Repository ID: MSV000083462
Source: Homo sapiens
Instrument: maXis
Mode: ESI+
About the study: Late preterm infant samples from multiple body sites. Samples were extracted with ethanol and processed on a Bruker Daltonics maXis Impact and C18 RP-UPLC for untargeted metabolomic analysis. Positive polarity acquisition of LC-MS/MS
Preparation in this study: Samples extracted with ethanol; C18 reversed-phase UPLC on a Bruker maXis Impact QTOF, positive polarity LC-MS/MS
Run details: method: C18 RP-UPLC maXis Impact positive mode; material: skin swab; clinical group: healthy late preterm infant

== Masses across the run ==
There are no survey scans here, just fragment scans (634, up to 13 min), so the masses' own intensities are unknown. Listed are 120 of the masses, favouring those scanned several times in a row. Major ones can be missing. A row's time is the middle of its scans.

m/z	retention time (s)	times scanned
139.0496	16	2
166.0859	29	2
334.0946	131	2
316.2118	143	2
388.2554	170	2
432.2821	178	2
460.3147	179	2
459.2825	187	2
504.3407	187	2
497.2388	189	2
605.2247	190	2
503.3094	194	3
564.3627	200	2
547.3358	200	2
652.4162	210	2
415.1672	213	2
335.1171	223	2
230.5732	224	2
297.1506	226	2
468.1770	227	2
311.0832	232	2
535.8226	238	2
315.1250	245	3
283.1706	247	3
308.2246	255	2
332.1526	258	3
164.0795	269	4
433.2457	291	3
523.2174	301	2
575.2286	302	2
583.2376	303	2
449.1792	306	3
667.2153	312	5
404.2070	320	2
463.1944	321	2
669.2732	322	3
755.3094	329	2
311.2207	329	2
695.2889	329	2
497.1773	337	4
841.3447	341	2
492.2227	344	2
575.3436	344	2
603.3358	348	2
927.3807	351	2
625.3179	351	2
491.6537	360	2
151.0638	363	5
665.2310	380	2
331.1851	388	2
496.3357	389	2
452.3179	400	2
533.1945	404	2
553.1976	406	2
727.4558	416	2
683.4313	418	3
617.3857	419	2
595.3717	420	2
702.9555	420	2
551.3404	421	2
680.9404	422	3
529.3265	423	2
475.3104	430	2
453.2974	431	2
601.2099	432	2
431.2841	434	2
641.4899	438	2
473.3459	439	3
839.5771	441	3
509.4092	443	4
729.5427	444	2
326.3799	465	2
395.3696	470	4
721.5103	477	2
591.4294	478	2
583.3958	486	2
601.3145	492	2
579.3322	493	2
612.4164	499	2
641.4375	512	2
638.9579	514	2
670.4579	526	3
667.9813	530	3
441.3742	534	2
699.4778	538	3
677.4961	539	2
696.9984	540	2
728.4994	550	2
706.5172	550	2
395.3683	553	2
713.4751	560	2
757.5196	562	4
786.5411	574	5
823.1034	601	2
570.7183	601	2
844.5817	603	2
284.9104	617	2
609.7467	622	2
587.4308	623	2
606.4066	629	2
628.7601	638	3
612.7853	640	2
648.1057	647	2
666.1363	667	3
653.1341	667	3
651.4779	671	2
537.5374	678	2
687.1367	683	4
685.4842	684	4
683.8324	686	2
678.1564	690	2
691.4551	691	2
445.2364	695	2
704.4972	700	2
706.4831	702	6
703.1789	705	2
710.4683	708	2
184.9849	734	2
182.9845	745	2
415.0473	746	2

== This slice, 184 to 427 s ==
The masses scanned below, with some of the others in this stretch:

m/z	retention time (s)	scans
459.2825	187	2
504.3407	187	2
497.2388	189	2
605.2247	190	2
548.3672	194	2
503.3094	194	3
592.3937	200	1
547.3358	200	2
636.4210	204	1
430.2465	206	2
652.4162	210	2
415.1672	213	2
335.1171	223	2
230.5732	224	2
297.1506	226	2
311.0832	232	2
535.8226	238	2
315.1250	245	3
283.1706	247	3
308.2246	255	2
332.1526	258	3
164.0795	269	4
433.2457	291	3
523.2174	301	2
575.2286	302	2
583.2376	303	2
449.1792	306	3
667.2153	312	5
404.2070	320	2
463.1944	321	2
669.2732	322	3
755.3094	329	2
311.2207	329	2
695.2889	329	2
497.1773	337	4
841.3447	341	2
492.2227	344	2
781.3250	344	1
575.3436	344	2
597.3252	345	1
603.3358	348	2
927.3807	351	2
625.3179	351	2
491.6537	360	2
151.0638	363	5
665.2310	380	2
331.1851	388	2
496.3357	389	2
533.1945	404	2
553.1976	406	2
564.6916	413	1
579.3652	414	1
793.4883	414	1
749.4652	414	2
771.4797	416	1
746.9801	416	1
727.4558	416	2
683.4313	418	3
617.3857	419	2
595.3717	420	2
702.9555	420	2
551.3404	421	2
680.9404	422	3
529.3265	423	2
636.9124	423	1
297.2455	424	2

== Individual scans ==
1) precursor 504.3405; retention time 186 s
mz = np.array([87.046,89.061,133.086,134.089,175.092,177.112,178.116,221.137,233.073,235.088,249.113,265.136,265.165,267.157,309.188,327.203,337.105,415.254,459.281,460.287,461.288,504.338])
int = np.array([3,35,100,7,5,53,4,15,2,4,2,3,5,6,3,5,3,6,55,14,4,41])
[M+NH4]+ of C22H46O11; best candidate, uncertain: CCOCCOCCOCCOCCOCCOCCOCCOCCOCCOCCO.
Structure candidates for C22H46O11 [M+NH4]+, most likely first: 61% CCOCCOCCOCCOCCOCCOCCOCCOCCOCCOCCO | 3% OCCOCCOCCOCCOCCCCOCCOCCOCCOCCOCCO | 36% something else
Peak formulas, by exact mass: 89.061 C4H9O2+ | 133.086 C6H13O3+ | 177.112 C8H17O4+ | 221.137 C10H21O5+ | 265.165 C12H25O6+ | 267.157 C15H23O4+ | 327.203 C14H31O8+ | 415.254 C18H39O10+ (loss of C4H11NO) | 459.281 C20H43O11+ (loss of C2H7N) | 504.338 C22H50NO11+ (precursor)

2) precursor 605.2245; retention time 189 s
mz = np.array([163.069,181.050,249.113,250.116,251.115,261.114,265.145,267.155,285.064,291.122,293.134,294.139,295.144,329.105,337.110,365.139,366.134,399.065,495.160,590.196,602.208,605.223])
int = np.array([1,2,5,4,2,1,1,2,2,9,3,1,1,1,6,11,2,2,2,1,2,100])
Tentatively Lyoniresinol 9'-glucoside, COc1cc(C2c3c(cc(OC)c(O)c3OC)CC(CO)C2COC2OC(CO)C(O)C(O)C2O)cc(OC)c1O or a related isomer (C28H38O13, [M+Na]+).
Peak formulas, by exact mass: 181.050 C9H9O4+ | 251.115 C10H19O7+ | 261.114 C15H17O4+ | 265.145 C15H21O4+ | 267.155 C13H24NaO4+ | 285.064 C12H13O8+ | 605.223 C28H38NaO13+ (precursor)

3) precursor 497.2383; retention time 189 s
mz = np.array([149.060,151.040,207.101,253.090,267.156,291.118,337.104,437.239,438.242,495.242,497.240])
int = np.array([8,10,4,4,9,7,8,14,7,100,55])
Best ion formula, uncertain: C20H42KO11+. This ion alone may not settle the call. Much of the strong signal is not assigned to this ion.

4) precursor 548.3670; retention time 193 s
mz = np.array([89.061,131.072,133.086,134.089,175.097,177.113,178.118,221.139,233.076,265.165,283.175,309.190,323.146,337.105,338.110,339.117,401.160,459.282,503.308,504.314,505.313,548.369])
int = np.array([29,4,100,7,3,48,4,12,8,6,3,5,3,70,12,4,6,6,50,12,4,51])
Ion C24H54NO12+, likely [M+NH4]+ of C24H50O12; structure open.
Structure candidates for C24H50O12 [M+NH4]+, most likely first: 17% CCOCCOCCOCCOCCOCCOCCOCCOCCOCCOCCOCCO (in silico) | 83% something else
Peak formulas, by exact mass: 89.061 C4H9O2+ | 133.086 C6H13O3+ | 177.113 C8H17O4+ | 221.139 C10H21O5+ | 265.165 C12H25O6+ | 459.282 C20H43O11+ (loss of C4H11NO) | 503.308 C22H47O12+ (loss of C2H7N) | 548.369 C24H54NO12+ (precursor)

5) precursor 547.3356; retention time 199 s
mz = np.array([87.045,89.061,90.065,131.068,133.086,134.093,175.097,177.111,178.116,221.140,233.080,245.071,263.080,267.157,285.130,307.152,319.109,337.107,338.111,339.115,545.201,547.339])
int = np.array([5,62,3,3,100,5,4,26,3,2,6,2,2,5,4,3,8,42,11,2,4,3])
[M+H]+ of C24H50O13, probably dodecaethylene glycol, OCCOCCOCCOCCOCCOCCOCCOCCOCCOCCOCCOCCO.
Structure candidates for C24H50O13 [M+H]+, most likely first: 77% dodecaethylene glycol, OCCOCCOCCOCCOCCOCCOCCOCCOCCOCCOCCOCCO | 23% something else
Peak formulas, by exact mass: 87.045 C4H7O2+ | 89.061 C4H9O2+ (piece *CCOCCO) | 133.086 C6H13O3+ (piece *CCOCCOCCO) | 175.097 C8H15O4+ | 177.111 C8H17O4+ (piece *CCOCCOCCOCCO) | 233.080 C13H13O4+ | 267.157 C15H23O4+ | 547.339 C24H51O13+ (precursor)

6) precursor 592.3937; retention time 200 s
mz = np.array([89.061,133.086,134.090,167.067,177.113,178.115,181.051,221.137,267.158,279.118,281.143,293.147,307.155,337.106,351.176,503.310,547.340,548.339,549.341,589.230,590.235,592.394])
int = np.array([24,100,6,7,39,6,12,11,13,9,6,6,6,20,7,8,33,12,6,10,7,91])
Tentatively OCCOCCOCCOCCOCCOCCCCOCCOCCOCCOCCOCCOCCO or a related isomer (C26H54O13, [M+NH4]+).
Peak formulas, by exact mass: 89.061 C4H9O2+ | 133.086 C6H13O3+ | 177.113 C8H17O4+ | 181.051 C9H9O4+ | 221.137 C10H21O5+ | 267.158 C15H23O4+ | 307.155 C17H23O5+ | 503.310 C22H47O12+ (loss of C4H11NO) | 547.340 C24H51O13+ (loss of C2H7N) | 592.394 C26H58NO13+ (precursor)

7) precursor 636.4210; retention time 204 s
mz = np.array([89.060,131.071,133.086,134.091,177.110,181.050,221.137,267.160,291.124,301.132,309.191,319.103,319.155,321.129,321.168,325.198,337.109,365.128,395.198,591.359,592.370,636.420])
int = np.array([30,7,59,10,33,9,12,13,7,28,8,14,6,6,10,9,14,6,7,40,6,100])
Best ion formula, uncertain: C28H62NO14+. This scan alone may not settle the call.
Peak formulas, by exact mass: 89.060 C4H9O2+ | 131.071 C6H11O3+ | 133.086 C6H13O3+ | 177.110 C8H17O4+ | 181.050 C9H9O4+ | 221.137 C10H21O5+ | 267.160 C15H23O4+ | 291.124 C16H19O5+ | 309.191 C14H29O7+ | 319.103 C13H19O9+ | 319.155 C18H23O5+ | 321.168 C18H25O5+ | 365.128 C11H25O13+ | 591.359 C26H55O14+ (loss of C2H7N) | 636.420 C28H62NO14+ (precursor)

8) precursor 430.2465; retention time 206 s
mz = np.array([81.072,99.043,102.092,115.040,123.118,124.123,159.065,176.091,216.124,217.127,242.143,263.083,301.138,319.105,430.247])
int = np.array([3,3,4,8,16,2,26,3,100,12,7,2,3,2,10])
[M+H]+ of C21H35NO8, probably COC(=O)CCC(=O)OCCN1C(C)(C)CC(OC(=O)CCC(=O)OC)CC1(C)C.
Structure candidates for C21H35NO8 [M+H]+, most likely first: 78% COC(=O)CCC(=O)OCCN1C(C)(C)CC(OC(=O)CCC(=O)OC)CC1(C)C | 22% something else
Peak formulas, by exact mass: 102.092 C5H12NO+ | 115.040 C5H7O3+ (piece *C(=O)CCC(=O)OC) | 123.118 C9H15+ | 159.065 C7H11O4+ (piece *CCOC(=O)CCC(=O)OC) | 216.124 C10H18NO4+ | 430.247 C21H36NO8+ (precursor)

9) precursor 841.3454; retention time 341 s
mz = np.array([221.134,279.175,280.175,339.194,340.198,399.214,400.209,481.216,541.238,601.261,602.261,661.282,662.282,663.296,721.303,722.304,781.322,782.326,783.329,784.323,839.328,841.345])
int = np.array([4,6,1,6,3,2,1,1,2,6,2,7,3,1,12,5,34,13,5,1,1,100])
Precursor loses C2H4O2 to 781.322, C6H12O6 to 661.282. No confident formula. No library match.

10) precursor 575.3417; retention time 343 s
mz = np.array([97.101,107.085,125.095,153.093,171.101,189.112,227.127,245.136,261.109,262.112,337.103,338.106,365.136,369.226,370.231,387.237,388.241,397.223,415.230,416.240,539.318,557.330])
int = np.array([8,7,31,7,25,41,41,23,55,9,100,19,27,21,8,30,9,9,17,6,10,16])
Best ion formula, uncertain: C29H51O11+.
Peak formulas, by exact mass: 97.101 C7H13+ | 107.085 C8H11+ | 125.095 C8H13O+ | 153.093 C9H13O2+ | 171.101 C9H15O3+ | 189.112 C9H17O4+ | 227.127 C12H19O4+ | 245.136 C12H21O5+ | 369.226 C20H33O6+ | 387.237 C20H35O7+ | 397.223 C21H33O7+ | 415.230 C21H35O8+ | 539.318 C29H47O9+ (loss of 2 H2O) | 557.330 C29H49O10+ (loss of H2O)

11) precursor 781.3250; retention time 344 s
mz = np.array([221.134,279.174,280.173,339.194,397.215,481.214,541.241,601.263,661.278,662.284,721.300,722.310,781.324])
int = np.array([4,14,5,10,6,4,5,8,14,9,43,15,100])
Ion C36H54NaO17+, likely [M+Na]+ of C36H54O17; structure open. This scan alone may not settle the call.
Peak formulas, by exact mass: 221.134 C17H17+ | 601.263 C30H42NaO11+ | 721.300 C34H50NaO15+ (loss of C2H4O2) | 781.324 C36H54NaO17+ (precursor)

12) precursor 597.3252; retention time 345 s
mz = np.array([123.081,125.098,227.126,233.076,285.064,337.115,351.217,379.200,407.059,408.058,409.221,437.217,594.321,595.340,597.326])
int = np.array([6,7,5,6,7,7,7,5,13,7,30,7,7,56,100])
Composition C29H50NaO11+; not identified further. This scan alone may not settle the call.

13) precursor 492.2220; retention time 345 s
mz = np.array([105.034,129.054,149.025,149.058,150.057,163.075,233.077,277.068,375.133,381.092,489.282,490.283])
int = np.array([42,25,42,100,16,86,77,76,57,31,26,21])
Best ion formula, uncertain: C25H34NO9+. This ion alone may not settle the call.
Peak formulas, by exact mass: 105.034 C7H5O+ | 129.054 C6H9O3+ | 149.025 C8H5O3+ | 149.058 C9H9O2+ | 163.075 C10H11O2+

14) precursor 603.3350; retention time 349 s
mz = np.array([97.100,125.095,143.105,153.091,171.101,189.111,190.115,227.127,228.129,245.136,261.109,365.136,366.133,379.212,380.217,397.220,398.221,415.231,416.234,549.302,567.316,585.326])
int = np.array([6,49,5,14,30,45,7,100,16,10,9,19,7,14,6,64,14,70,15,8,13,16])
Best ion formula, uncertain: C30H51O12+.
Peak formulas, by exact mass: 97.100 C7H13+ | 125.095 C8H13O+ | 143.105 C8H15O2+ | 153.091 C9H13O2+ | 171.101 C9H15O3+ | 189.111 C9H17O4+ | 227.127 C12H19O4+ | 245.136 C19H17+ | 379.212 C21H31O6+ | 397.220 C21H33O7+ | 415.231 C21H35O8+ | 549.302 C30H45O9+ (loss of 3 H2O) | 567.316 C30H47O10+ (loss of 2 H2O) | 585.326 C30H49O11+ (loss of H2O)

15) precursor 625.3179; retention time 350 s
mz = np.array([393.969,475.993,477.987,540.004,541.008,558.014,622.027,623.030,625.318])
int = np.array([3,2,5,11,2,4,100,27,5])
Best ion formula, uncertain: C30H50NaO12+. This scan alone may not settle the call. Much of the strong signal is not assigned to this ion.

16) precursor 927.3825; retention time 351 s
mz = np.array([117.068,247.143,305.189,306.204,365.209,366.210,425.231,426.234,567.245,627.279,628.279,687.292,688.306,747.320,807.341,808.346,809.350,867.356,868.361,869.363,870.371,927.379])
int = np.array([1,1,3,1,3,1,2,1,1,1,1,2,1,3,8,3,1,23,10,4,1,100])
Precursor loses C2H4O2 to 867.356, C6H12O6 to 747.320. No confident formula. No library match.

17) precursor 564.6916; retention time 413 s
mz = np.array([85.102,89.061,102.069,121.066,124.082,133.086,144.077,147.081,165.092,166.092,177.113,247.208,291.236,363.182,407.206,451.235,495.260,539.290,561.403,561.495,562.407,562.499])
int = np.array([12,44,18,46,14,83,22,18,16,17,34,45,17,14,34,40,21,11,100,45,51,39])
Fragments with one fitting formula: 89.061 C4H9O2+, 85.102 C6H13+. Commonly read as 89.061 (polyethylene glycol unit), though other structures fit. No confident formula. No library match.

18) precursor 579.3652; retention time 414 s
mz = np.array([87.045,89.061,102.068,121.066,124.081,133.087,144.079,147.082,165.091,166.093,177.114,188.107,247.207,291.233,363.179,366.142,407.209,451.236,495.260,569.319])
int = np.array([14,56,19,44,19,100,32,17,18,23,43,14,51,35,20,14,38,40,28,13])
Fragments with one fitting formula: 89.061 C4H9O2+, 87.045 C4H7O2+. Commonly read as 89.061 (polyethylene glycol unit), though other structures fit. No confident formula. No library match.

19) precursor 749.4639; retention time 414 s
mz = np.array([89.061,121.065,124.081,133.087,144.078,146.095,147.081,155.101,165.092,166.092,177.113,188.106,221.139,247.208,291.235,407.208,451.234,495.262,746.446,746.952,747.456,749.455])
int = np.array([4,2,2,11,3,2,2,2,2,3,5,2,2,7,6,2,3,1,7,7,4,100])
Fragments with one fitting formula: 89.061 C4H9O2+. Commonly read as 89.061 (polyethylene glycol unit), though other structures fit. No confident formula. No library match.

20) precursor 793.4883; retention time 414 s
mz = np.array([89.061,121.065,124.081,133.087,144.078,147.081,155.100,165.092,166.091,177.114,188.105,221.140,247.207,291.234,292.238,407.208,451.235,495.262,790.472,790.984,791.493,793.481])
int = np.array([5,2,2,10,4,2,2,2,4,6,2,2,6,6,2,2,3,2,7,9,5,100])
Fragments with one fitting formula: 89.061 C4H9O2+. Commonly read as 89.061 (polyethylene glycol unit), though other structures fit. No confident formula. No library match.

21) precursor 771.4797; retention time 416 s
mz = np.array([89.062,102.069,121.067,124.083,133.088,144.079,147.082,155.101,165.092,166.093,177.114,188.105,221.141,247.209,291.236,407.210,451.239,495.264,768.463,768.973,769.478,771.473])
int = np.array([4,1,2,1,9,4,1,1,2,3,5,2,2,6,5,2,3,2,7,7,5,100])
Fragments with one fitting formula: 89.062 C4H9O2+. Commonly read as 89.062 (polyethylene glycol unit), though other structures fit. No confident formula. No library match.

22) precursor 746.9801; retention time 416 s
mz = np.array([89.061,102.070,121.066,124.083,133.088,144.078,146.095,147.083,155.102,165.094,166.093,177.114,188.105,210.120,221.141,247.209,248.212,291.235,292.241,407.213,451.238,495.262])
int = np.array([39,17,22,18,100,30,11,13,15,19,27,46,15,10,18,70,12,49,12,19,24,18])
Fragments with one fitting formula: 89.061 C4H9O2+. Commonly read as 89.061 (polyethylene glycol unit), though other structures fit. No confident formula. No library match.

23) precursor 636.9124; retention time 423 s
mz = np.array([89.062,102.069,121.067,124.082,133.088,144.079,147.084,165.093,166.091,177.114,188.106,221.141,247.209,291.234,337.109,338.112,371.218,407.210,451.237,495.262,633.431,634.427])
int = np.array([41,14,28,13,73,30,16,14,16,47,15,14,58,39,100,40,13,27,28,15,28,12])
Fragments with one fitting formula: 89.062 C4H9O2+. Commonly read as 89.062 (polyethylene glycol unit), though other structures fit. No confident formula. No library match.

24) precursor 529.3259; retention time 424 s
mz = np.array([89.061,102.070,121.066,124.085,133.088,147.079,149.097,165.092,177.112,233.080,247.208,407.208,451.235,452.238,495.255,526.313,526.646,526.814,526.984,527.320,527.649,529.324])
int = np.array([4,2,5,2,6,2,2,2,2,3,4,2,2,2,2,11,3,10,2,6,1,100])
Best ion formula, uncertain: C26H51NaO7P+. This ion alone may not settle the call.

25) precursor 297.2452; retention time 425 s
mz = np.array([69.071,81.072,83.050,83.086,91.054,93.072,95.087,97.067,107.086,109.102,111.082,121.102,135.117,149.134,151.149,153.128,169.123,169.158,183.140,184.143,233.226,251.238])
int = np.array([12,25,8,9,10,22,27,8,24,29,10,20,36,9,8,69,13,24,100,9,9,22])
Composition C18H33O3+; not identified further.
Peak formulas, by exact mass: 69.071 C5H9+ | 83.050 C5H7O+ | 83.086 C6H11+ | 91.054 C7H7+ | 93.072 C7H9+ | 95.087 C7H11+ | 107.086 C8H11+ | 109.102 C8H13+ | 111.082 C7H11O+ | 121.102 C9H13+ | 135.117 C10H15+ | 149.134 C11H17+ | 151.149 C11H19+ | 153.128 C10H17O+ | 169.123 C10H17O2+ | 169.158 C11H21O+ | 183.140 C11H19O2+ | 233.226 C17H29+ (loss of CH2O2 + H2O) | 251.238 C17H31O+ (loss of CH2O2)

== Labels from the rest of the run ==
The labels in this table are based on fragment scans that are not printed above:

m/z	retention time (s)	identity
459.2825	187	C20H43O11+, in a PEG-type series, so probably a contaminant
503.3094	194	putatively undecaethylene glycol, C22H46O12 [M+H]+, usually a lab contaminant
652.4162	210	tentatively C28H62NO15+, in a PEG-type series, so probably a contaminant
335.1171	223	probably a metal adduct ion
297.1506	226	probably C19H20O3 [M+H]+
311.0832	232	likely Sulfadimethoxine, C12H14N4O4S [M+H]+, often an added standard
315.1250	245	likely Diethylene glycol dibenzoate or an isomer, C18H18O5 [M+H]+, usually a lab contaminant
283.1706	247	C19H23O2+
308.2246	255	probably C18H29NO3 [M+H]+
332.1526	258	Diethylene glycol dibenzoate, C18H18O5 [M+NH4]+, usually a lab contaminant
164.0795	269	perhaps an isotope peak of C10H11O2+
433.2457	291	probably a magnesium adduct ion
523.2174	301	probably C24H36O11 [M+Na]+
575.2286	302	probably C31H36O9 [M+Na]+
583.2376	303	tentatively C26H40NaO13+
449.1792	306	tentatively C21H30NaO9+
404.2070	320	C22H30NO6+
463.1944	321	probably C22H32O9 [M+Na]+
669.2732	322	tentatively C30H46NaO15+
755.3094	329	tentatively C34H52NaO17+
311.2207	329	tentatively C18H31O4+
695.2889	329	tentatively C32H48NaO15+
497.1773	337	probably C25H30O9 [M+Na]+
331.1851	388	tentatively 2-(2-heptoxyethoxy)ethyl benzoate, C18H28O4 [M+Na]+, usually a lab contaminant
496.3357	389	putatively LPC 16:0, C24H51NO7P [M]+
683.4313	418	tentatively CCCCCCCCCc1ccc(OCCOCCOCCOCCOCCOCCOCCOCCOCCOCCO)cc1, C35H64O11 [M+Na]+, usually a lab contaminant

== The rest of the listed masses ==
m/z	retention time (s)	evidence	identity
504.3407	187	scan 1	tentatively CCOCCOCCOCCOCCOCCOCCOCCOCCOCCOCCO, C22H46O11 [M+NH4]+, usually a lab contaminant
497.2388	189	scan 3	tentatively C20H42KO11+ (the spectrum may be mixed)
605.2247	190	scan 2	tentatively Lyoniresinol 9'-glucoside or an isomer, C28H38O13 [M+Na]+
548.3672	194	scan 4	probably C24H50O12 [M+NH4]+, in a PEG-type series, so probably a contaminant
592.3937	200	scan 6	tentatively OCCOCCOCCOCCOCCOCCCCOCCOCCOCCOCCOCCOCCO or an isomer, C26H54O13 [M+NH4]+, usually a lab contaminant
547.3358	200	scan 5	likely dodecaethylene glycol, C24H50O13 [M+H]+, usually a lab contaminant
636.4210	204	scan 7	tentatively C28H62NO14+, in a PEG-type series, so probably a contaminant
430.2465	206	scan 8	likely COC(=O)CCC(=O)OCCN1C(C)(C)CC(OC(=O)CCC(=O)OC)CC1(C)C, C21H35NO8 [M+H]+, usually a lab contaminant
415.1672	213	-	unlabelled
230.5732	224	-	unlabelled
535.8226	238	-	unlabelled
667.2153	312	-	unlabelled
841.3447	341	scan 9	unlabelled
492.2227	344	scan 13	tentatively C25H34NO9+
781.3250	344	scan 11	probably C36H54O17 [M+Na]+
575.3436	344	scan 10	tentatively C29H51O11+
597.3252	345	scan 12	probably C29H50NaO11+
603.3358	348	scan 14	tentatively C30H51O12+
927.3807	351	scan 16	unlabelled
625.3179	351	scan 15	tentatively C30H50NaO12+ (the spectrum may be mixed)
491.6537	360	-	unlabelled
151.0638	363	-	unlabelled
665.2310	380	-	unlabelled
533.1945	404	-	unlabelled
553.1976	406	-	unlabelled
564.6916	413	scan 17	unlabelled
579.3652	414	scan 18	unlabelled
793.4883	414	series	probably a PEG-type polymer or detergent, in a series 44.026 Da apart in neutral mass
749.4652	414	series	probably a PEG-type polymer or detergent, in a series 44.026 Da apart in neutral mass
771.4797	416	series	probably a PEG-type polymer or detergent, in a series 44.026 Da apart in neutral mass
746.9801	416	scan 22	unlabelled
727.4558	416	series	probably a PEG-type polymer or detergent, in a series 44.026 Da apart in neutral mass
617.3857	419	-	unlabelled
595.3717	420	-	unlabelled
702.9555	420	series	probably a PEG-type polymer or detergent, in a series 44.026 Da apart in neutral mass
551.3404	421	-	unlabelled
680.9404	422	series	probably a PEG-type polymer or detergent, in a series 44.026 Da apart in neutral mass
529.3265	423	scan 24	tentatively C26H51NaO7P+
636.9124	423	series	probably a PEG-type polymer or detergent, in a series 44.026 Da apart in neutral mass
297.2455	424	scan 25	C18H33O3+